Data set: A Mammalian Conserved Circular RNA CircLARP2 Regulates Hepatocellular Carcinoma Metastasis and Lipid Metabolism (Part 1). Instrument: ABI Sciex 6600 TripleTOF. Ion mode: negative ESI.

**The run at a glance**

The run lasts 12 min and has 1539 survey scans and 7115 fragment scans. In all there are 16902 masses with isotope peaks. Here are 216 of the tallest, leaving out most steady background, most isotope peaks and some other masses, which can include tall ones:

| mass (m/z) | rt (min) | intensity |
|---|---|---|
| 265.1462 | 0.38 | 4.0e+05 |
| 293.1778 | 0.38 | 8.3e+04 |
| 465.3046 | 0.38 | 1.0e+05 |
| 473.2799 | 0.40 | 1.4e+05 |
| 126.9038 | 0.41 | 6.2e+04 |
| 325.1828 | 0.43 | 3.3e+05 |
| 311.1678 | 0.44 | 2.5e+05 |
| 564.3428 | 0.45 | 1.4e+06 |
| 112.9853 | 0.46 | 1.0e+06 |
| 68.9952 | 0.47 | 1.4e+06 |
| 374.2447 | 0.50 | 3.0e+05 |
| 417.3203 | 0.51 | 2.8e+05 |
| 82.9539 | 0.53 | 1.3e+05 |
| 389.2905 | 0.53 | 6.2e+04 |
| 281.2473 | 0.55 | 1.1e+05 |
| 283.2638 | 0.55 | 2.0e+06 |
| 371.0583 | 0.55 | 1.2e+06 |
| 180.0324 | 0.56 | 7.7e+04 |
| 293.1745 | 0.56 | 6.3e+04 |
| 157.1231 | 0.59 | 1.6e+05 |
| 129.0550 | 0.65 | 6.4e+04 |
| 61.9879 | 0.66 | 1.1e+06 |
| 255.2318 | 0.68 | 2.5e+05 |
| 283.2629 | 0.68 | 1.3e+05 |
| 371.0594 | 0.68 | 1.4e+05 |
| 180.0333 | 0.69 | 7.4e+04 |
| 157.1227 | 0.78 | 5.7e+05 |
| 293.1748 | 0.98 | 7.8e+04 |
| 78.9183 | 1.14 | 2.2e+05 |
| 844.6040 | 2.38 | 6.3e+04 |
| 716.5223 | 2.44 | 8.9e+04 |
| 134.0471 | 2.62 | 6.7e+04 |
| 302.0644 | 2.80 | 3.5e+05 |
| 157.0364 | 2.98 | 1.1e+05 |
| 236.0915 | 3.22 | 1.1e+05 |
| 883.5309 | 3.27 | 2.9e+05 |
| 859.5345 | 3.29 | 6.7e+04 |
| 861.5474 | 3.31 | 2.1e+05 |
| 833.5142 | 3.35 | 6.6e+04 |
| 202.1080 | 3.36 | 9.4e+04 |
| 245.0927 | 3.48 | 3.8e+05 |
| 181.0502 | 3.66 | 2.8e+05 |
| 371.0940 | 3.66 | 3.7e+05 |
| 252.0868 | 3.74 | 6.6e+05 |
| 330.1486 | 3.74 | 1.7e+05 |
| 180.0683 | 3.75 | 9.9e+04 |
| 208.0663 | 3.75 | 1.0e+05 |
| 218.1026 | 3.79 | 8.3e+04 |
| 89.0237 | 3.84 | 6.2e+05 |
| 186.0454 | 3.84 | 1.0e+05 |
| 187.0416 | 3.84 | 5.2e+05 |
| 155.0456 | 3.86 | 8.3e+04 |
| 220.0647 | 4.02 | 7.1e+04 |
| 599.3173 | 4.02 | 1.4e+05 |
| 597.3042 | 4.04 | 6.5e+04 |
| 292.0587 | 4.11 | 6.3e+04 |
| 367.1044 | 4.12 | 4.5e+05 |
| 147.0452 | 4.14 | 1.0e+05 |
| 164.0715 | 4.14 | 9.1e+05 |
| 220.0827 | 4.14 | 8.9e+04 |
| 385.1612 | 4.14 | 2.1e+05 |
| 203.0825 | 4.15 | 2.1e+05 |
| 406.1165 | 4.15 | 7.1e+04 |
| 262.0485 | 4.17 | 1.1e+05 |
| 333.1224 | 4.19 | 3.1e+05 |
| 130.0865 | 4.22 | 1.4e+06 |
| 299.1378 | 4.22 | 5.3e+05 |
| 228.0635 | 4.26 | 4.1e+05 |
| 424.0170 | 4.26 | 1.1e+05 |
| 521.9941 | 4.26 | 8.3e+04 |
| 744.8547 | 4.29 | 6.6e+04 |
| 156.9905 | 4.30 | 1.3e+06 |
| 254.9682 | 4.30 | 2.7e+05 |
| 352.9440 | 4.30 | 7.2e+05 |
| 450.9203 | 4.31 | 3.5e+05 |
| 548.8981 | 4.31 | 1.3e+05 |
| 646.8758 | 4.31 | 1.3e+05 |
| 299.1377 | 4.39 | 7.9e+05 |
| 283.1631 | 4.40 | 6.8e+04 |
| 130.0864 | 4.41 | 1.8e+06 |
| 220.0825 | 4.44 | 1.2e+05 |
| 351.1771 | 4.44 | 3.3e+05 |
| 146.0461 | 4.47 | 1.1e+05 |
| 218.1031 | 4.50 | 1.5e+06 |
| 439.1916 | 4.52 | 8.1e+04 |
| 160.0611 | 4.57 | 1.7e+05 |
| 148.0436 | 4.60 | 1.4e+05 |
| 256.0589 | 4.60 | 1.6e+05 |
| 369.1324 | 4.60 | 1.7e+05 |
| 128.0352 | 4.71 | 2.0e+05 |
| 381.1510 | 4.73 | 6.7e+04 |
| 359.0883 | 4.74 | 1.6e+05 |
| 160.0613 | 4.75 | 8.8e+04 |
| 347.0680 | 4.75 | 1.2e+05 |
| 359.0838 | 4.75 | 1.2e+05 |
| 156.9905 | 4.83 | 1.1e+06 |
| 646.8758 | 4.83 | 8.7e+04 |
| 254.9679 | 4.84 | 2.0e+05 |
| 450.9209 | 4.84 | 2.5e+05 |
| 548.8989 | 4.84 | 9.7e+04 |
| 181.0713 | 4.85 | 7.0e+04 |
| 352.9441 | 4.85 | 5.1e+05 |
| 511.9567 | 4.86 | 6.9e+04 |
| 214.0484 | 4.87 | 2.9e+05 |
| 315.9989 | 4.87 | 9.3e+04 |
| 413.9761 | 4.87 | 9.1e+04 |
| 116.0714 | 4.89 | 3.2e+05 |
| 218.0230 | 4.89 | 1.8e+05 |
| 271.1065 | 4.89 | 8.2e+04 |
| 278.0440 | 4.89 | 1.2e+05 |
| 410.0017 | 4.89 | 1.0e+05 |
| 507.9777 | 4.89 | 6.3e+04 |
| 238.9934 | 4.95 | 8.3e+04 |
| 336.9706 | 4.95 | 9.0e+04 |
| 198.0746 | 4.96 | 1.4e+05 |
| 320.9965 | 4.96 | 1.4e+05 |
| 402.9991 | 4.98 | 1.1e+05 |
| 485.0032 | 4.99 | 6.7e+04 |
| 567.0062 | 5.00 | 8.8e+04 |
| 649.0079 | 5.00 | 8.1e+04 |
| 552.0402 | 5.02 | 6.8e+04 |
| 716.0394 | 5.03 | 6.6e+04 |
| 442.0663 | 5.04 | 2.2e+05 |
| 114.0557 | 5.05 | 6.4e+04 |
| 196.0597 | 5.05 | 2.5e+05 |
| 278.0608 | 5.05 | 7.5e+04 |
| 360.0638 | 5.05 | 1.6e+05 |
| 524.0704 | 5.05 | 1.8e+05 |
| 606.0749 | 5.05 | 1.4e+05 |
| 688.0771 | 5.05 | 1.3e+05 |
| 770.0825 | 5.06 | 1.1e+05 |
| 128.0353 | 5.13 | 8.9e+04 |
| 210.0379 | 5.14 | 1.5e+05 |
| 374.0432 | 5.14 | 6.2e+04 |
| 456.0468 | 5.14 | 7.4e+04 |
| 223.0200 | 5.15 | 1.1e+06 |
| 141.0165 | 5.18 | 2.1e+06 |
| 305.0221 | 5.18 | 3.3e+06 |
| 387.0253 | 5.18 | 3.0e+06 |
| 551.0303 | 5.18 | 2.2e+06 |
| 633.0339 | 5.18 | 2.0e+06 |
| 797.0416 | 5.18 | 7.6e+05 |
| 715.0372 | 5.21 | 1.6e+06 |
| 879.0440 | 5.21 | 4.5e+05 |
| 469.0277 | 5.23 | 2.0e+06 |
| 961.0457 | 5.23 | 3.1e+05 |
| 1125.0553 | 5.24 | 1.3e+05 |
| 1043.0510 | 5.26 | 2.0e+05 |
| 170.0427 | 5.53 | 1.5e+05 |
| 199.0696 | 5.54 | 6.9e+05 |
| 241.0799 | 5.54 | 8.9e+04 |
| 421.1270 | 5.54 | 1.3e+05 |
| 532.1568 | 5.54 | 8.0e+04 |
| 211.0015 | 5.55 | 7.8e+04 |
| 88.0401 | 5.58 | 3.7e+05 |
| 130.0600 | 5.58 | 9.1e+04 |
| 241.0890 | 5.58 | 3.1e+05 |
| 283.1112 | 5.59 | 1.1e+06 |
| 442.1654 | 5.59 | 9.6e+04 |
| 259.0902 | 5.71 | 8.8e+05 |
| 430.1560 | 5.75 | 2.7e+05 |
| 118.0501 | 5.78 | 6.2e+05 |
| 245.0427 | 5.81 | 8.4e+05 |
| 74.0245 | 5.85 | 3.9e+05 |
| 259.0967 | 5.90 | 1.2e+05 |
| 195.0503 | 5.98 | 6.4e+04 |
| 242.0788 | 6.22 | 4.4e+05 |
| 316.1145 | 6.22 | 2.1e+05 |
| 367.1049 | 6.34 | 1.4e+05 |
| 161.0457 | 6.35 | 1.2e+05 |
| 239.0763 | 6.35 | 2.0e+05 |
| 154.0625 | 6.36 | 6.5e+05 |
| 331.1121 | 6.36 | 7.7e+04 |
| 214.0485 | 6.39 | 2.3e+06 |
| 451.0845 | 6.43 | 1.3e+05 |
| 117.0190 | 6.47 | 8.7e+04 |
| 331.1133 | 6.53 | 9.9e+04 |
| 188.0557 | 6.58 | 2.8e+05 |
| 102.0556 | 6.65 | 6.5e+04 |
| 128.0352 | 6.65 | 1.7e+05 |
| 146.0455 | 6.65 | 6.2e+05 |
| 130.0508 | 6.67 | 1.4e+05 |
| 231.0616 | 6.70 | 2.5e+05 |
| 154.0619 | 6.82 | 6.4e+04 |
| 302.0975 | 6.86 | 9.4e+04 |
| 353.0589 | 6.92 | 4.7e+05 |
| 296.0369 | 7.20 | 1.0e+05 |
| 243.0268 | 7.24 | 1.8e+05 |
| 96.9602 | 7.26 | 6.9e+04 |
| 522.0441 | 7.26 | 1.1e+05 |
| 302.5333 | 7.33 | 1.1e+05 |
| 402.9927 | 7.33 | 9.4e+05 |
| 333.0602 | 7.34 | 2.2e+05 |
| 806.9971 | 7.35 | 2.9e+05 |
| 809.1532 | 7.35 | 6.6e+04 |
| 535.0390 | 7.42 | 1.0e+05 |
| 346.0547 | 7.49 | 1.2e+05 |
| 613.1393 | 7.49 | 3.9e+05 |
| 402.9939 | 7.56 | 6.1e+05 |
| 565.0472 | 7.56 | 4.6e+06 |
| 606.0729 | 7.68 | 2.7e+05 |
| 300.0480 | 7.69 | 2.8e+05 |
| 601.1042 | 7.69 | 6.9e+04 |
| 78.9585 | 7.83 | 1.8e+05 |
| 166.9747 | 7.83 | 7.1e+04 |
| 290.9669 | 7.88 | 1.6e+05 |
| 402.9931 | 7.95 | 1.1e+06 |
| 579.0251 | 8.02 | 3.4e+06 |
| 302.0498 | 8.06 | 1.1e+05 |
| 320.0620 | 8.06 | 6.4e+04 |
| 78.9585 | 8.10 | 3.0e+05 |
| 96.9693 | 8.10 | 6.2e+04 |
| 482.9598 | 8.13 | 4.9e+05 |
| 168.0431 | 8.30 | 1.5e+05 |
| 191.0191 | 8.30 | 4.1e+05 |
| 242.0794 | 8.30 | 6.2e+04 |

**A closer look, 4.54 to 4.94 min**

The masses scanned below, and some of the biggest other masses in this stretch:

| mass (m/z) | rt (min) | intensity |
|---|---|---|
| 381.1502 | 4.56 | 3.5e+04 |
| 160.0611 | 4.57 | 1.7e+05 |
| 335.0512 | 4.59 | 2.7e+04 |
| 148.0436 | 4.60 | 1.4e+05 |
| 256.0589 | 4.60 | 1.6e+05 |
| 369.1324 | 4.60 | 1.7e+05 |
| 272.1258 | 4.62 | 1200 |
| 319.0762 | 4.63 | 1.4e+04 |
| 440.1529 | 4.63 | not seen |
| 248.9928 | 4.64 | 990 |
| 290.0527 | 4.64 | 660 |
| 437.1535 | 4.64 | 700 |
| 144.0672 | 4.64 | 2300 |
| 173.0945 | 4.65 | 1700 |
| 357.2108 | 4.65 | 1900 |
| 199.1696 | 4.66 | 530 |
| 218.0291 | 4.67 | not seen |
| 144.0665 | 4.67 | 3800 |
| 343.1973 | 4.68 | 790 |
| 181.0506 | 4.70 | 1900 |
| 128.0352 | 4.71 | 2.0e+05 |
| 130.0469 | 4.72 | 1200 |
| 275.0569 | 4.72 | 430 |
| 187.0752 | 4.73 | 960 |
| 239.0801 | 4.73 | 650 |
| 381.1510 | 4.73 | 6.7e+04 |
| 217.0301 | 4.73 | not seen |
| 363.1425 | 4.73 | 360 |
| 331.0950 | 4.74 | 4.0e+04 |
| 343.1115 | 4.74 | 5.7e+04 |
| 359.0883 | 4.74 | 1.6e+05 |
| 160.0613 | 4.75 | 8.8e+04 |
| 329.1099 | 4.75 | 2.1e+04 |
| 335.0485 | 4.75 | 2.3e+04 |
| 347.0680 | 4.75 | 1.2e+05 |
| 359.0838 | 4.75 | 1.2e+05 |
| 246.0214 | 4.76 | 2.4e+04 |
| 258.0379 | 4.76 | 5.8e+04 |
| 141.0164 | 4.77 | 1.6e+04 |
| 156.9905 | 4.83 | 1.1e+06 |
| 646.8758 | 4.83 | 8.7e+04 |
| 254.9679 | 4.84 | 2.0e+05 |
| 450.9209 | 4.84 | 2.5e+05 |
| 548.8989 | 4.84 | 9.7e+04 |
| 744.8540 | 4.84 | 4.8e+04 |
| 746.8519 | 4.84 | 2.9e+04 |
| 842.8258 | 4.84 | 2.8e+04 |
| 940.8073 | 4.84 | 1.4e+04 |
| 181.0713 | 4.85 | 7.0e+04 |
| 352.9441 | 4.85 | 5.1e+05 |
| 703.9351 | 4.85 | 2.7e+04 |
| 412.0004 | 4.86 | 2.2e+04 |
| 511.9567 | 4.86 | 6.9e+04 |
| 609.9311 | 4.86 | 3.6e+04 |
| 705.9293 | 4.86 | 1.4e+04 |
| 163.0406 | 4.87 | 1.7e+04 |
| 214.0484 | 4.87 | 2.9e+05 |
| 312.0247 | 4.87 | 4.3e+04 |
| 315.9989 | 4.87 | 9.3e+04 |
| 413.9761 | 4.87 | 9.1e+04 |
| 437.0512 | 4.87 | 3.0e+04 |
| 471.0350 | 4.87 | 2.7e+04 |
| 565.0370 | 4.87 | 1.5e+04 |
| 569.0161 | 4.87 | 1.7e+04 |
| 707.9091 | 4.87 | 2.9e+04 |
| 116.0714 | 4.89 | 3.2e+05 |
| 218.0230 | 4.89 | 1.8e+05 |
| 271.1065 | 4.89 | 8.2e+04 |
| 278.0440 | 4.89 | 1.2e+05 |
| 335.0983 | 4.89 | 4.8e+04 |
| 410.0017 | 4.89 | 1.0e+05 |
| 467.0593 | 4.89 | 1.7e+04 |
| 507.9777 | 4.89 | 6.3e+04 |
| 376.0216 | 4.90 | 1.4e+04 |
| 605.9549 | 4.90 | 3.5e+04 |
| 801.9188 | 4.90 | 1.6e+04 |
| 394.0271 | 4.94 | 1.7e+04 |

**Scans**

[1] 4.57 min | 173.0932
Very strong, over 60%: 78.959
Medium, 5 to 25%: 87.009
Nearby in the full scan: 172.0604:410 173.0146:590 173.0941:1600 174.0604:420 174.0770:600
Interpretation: Best ion formula, uncertain: C7H13N2O3-. A better scan would help confirm this. Some main peaks are unassigned, so the spectrum may be mixed.

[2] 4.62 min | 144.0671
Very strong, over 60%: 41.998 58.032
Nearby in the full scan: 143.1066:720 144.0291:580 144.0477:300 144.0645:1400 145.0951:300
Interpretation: Composition C6H10NO3-; not identified further. A better scan would help confirm this. Confidence 0.94.
Peaks: 41.998 = CNO-

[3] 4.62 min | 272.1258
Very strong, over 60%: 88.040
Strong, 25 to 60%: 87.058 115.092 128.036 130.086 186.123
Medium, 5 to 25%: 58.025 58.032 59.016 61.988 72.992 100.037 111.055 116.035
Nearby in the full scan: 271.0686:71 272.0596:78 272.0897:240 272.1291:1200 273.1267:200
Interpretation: Composition C11H18N3O5-; not identified further. Confidence 0.98.
Peaks: 186.123 = C8H16N3O2- (loss of C3H2O3); 128.036 = C5H6NO3-; 116.035 = C4H6NO3-; 111.055 = C5H7N2O-; 88.040 = C3H6NO2-; 72.992 = C2HO3-

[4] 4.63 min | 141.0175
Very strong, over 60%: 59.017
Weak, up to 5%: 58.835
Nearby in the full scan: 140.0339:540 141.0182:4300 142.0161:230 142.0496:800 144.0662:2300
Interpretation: Probably not a sample metabolite as such: salt cluster ion, C4H6O4Na-. A better scan would help confirm this. Confidence 0.95.

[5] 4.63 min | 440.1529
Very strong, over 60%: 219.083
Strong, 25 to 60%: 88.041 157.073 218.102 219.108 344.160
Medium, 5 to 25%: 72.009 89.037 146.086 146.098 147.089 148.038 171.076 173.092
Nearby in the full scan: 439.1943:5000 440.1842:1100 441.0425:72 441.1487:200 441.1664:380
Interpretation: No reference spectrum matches. Formula: undetermined. Small ions: 146.098 C10H12N-, 88.041 C3H6NO2-, 72.009 C2H2NO2-.

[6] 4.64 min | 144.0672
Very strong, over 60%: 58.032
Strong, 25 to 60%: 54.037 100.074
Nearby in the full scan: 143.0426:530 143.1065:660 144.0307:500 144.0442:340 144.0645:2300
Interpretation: Composition C6H10NO3-; not identified further. Some main peaks are unassigned, so the spectrum may be mixed.

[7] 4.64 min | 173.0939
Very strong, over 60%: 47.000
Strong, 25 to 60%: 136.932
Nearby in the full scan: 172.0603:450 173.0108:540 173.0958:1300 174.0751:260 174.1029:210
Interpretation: Best ion formula, uncertain: C7H13N2O3-. A better scan would help confirm this. Confidence 0.75.
Possible structures for C7H14N2O3 [M-H]- (probability): Theanine, CCNC(=O)CCC(N)C(=O)O, p=0.23; not listed, p=0.77

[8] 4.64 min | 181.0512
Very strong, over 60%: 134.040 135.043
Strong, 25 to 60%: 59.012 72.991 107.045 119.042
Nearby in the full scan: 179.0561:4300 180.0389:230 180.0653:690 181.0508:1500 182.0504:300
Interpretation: Best ion formula, uncertain: C9H9O4-. Some main peaks are unassigned, so the spectrum may be mixed.

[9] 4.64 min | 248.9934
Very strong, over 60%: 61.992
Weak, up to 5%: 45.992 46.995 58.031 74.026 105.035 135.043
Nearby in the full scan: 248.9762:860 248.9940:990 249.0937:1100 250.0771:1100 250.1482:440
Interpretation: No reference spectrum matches. Formula candidates: C7H7Cl2N4O2-, score 0.09. The spectrum may be mixed.

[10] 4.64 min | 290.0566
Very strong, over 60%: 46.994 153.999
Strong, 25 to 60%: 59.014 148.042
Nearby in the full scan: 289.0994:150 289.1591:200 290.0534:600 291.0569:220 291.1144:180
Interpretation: Best ion formula, uncertain: C9H18Cl2NO5-. This ion alone may not settle the call. Some main peaks are unassigned, so the spectrum may be mixed.

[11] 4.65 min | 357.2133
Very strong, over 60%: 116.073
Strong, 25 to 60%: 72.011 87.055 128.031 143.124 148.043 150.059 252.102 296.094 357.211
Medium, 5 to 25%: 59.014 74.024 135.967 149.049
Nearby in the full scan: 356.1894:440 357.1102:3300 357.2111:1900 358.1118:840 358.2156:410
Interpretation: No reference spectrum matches. Formula: undetermined. Small ions: 116.073 C5H10NO2-, 87.055 C3H7N2O-, 74.024 C2H4NO2-, 59.014 C2H3O2-. Commonly read as 74.024 (glycinate), though other structures fit. The spectrum may be mixed.

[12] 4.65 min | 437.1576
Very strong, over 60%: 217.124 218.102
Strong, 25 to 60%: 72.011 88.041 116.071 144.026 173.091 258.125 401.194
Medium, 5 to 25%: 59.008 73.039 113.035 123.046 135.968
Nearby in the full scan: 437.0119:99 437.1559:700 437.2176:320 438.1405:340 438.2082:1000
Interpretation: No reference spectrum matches. Formula: undetermined. Small ions: 116.071 C5H10NO2-, 113.035 C4H5N2O2-, 88.041 C3H6NO2-. The spectrum may be mixed.

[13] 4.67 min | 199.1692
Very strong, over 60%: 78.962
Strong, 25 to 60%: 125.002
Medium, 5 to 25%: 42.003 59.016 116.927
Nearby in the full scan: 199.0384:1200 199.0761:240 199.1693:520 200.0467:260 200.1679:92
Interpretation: Best ion formula, uncertain: C12H23O2-. Some main peaks are unassigned, so the spectrum may be mixed. The spectrum may be mixed.

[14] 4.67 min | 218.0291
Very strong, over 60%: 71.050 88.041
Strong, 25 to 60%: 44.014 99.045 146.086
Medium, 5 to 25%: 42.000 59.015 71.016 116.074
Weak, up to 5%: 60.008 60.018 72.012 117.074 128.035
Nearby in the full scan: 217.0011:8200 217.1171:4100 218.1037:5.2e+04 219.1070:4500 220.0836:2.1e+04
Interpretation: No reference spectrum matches. Formula: undetermined. Small ions: 88.041 C3H6NO2-, 59.015 C2H3O2-.

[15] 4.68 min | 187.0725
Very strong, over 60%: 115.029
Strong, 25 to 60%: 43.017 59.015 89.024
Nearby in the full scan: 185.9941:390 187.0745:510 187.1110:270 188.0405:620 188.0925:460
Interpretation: Best ion formula, uncertain: C7H11N2O4-. Confidence 0.62. The spectrum may be mixed.
Peaks: 89.024 = C3H5O3- (loss of C4H6N2O); 59.015 = C2H3O2-

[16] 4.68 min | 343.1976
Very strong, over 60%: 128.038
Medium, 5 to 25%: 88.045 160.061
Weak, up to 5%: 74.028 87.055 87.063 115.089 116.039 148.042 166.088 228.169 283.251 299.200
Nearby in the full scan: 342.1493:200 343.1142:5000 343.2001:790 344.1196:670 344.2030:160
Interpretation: Best ion formula, uncertain: C15H27N4O5-. The call may need more than this one scan. Confidence 0.59. The spectrum may be mixed.
Peaks: 160.061 = C6H10NO4-

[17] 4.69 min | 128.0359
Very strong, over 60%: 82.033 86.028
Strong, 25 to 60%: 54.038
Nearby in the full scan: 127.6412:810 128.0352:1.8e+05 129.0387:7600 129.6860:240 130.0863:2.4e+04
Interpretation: Composition C5H6NO3-; not identified further. A better scan would help confirm this.

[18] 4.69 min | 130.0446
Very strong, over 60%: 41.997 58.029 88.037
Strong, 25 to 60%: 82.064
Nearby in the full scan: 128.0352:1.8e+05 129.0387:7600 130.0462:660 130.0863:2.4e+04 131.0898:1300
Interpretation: Best ion formula, uncertain: C4H8N3S-. Some main peaks are unassigned, so the spectrum may be mixed. The spectrum may be mixed.

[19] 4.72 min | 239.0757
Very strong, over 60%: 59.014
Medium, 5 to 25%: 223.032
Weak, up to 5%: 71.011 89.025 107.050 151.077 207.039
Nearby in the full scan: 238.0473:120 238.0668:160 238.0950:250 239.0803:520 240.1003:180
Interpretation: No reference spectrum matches. Formula candidates: C8H15O8-, score 0.18; C12H15O3S-, score 0.10. Losses from the precursor: C6H12O6 to 59.014. Small ions: 59.014 C2H3O2-.

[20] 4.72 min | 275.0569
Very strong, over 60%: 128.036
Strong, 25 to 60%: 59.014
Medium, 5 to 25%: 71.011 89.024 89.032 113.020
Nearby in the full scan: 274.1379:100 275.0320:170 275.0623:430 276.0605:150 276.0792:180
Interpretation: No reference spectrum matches. Formula: undetermined. Small ions: 89.024 C3H5O3-, 59.014 C2H3O2-. Commonly read as 89.024 (lactate), though other structures fit.

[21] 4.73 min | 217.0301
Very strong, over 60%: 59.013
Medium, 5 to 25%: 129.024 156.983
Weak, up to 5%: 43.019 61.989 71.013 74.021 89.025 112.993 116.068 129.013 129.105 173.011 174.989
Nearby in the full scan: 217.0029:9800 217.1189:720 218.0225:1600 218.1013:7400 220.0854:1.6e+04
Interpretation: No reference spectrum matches. Formula candidates: C7H9N2O4S-, score 0.31. Small ions: 59.013 C2H3O2-.

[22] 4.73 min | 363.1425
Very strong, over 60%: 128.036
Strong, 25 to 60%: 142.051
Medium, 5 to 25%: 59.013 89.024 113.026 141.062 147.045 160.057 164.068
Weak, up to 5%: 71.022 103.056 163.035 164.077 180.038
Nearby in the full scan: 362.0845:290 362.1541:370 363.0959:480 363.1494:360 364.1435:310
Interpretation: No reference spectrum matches. Formula: undetermined. Small ions: 142.051 C6H8NO3-, 113.026 C5H5O3-, 89.024 C3H5O3-, 59.013 C2H3O2-.

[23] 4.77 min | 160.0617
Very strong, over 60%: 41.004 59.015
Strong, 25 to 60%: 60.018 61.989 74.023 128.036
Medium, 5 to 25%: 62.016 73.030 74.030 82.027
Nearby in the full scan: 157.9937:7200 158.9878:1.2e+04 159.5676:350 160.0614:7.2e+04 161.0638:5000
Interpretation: Composition C6H10NO4-; not identified further. Confidence 0.98.
Peaks: 128.036 = C5H6NO3- (loss of CH4O); 73.030 = C3H5O2- (loss of C3H5NO2); 59.015 = C2H3O2-; 41.004 = C2HO-

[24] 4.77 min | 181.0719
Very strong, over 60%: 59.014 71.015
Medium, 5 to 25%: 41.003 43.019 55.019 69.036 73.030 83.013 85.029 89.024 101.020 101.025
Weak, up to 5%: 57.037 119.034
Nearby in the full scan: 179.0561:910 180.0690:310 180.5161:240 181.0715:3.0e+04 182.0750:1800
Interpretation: [M-H]- of C6H14O6. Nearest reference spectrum Mannitol, OCC(O)C(O)C(O)C(O)CO; the fit is partial, so an isomer is as likely. Stereochemistry is not determined. (Organooxygen compounds).
Peaks: 101.025 = C4H5O3-; 89.024 = C3H5O3- (loss of C3H8O3); 85.029 = C4H5O2-; 83.013 = C4H3O2-; 73.030 = C3H5O2-; 71.015 = C3H3O2-; 59.014 = C2H3O2-; 55.019 = C3H3O-; 43.019 = C2H3O-; 41.003 = C2HO-

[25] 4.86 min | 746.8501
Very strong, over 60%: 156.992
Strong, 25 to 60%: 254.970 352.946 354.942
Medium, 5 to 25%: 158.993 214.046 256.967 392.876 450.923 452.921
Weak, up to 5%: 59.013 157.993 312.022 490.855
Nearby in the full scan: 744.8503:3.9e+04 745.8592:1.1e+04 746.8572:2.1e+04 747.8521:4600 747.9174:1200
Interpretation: Probably not a sample metabolite as such: salt cluster ion, C11H16O22PNa6K2-. Confidence 0.61.

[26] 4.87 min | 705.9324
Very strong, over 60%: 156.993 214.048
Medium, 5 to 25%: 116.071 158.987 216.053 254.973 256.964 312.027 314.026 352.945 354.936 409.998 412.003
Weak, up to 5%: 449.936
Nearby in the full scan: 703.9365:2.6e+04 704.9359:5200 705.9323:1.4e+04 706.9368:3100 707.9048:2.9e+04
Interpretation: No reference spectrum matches. Formula candidates: C18H14NO25P2-, score 0.29. Small ions: 116.071 C5H10NO2-.

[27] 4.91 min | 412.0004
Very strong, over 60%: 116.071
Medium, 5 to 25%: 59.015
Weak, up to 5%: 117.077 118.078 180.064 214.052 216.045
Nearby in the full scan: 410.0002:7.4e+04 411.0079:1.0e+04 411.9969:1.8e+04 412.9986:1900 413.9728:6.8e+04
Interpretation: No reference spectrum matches. Formula: undetermined. Small ions: 116.071 C5H10NO2-, 59.015 C2H3O2-.

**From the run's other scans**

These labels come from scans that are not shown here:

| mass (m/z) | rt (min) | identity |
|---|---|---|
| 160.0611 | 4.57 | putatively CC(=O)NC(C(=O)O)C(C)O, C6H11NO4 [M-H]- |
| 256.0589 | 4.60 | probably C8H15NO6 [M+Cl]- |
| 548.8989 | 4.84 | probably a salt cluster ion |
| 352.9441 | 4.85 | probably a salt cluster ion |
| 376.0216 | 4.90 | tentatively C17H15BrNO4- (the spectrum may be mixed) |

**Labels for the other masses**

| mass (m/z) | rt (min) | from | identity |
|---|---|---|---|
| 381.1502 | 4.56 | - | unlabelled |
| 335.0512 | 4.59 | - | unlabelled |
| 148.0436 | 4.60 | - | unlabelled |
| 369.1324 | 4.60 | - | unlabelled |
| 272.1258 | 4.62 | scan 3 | C11H18N3O5- |
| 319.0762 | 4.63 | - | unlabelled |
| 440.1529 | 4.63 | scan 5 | unlabelled |
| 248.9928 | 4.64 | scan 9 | unlabelled |
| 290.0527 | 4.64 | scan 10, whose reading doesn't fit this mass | unlabelled |
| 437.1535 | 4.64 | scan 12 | unlabelled |
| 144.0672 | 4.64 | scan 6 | probably C6H10NO3- (the spectrum may be mixed) |
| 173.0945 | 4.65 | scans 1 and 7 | tentatively C7H13N2O3- (the spectrum may be mixed) |
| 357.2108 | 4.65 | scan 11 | unlabelled |
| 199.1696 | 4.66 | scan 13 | tentatively C12H23O2- (the spectrum may be mixed) |
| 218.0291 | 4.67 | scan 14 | unlabelled |
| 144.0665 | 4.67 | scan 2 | probably C6H10NO3- |
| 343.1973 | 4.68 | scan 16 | tentatively C15H27N4O5- (the spectrum may be mixed) |
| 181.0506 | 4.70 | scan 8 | tentatively C9H9O4- (the spectrum may be mixed) |
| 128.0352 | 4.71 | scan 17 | probably C5H6NO3- |
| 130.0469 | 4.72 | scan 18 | tentatively C4H8N3S- (the spectrum may be mixed) |
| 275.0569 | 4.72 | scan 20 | unlabelled |
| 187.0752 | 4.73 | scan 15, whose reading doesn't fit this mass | unlabelled |
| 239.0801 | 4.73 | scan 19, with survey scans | probably an isotope peak of 237.0860 |
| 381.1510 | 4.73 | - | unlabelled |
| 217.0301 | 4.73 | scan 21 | unlabelled |
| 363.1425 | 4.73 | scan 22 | unlabelled |
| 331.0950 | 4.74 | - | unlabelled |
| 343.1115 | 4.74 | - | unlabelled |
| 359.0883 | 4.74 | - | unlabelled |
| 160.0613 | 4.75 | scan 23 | C6H10NO4- |
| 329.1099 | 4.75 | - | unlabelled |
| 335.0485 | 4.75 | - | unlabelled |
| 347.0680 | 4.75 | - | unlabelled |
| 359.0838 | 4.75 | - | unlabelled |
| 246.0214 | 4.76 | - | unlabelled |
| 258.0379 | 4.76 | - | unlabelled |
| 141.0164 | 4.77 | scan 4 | probably a salt cluster ion |
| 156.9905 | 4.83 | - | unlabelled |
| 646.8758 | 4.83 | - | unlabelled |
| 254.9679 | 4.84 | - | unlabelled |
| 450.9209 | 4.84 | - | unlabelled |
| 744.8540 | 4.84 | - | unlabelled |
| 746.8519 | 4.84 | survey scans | probably an isotope peak of 744.8540 |
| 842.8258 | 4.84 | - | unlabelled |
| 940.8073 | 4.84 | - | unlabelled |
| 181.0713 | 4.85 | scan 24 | tentatively Mannitol or an isomer, C6H14O6 [M-H]- |
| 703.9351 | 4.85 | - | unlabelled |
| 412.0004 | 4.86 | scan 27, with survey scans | probably an isotope peak of 410.0017 |
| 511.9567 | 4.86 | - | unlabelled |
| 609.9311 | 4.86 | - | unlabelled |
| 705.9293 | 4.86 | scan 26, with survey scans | probably an isotope peak of 703.9351 |
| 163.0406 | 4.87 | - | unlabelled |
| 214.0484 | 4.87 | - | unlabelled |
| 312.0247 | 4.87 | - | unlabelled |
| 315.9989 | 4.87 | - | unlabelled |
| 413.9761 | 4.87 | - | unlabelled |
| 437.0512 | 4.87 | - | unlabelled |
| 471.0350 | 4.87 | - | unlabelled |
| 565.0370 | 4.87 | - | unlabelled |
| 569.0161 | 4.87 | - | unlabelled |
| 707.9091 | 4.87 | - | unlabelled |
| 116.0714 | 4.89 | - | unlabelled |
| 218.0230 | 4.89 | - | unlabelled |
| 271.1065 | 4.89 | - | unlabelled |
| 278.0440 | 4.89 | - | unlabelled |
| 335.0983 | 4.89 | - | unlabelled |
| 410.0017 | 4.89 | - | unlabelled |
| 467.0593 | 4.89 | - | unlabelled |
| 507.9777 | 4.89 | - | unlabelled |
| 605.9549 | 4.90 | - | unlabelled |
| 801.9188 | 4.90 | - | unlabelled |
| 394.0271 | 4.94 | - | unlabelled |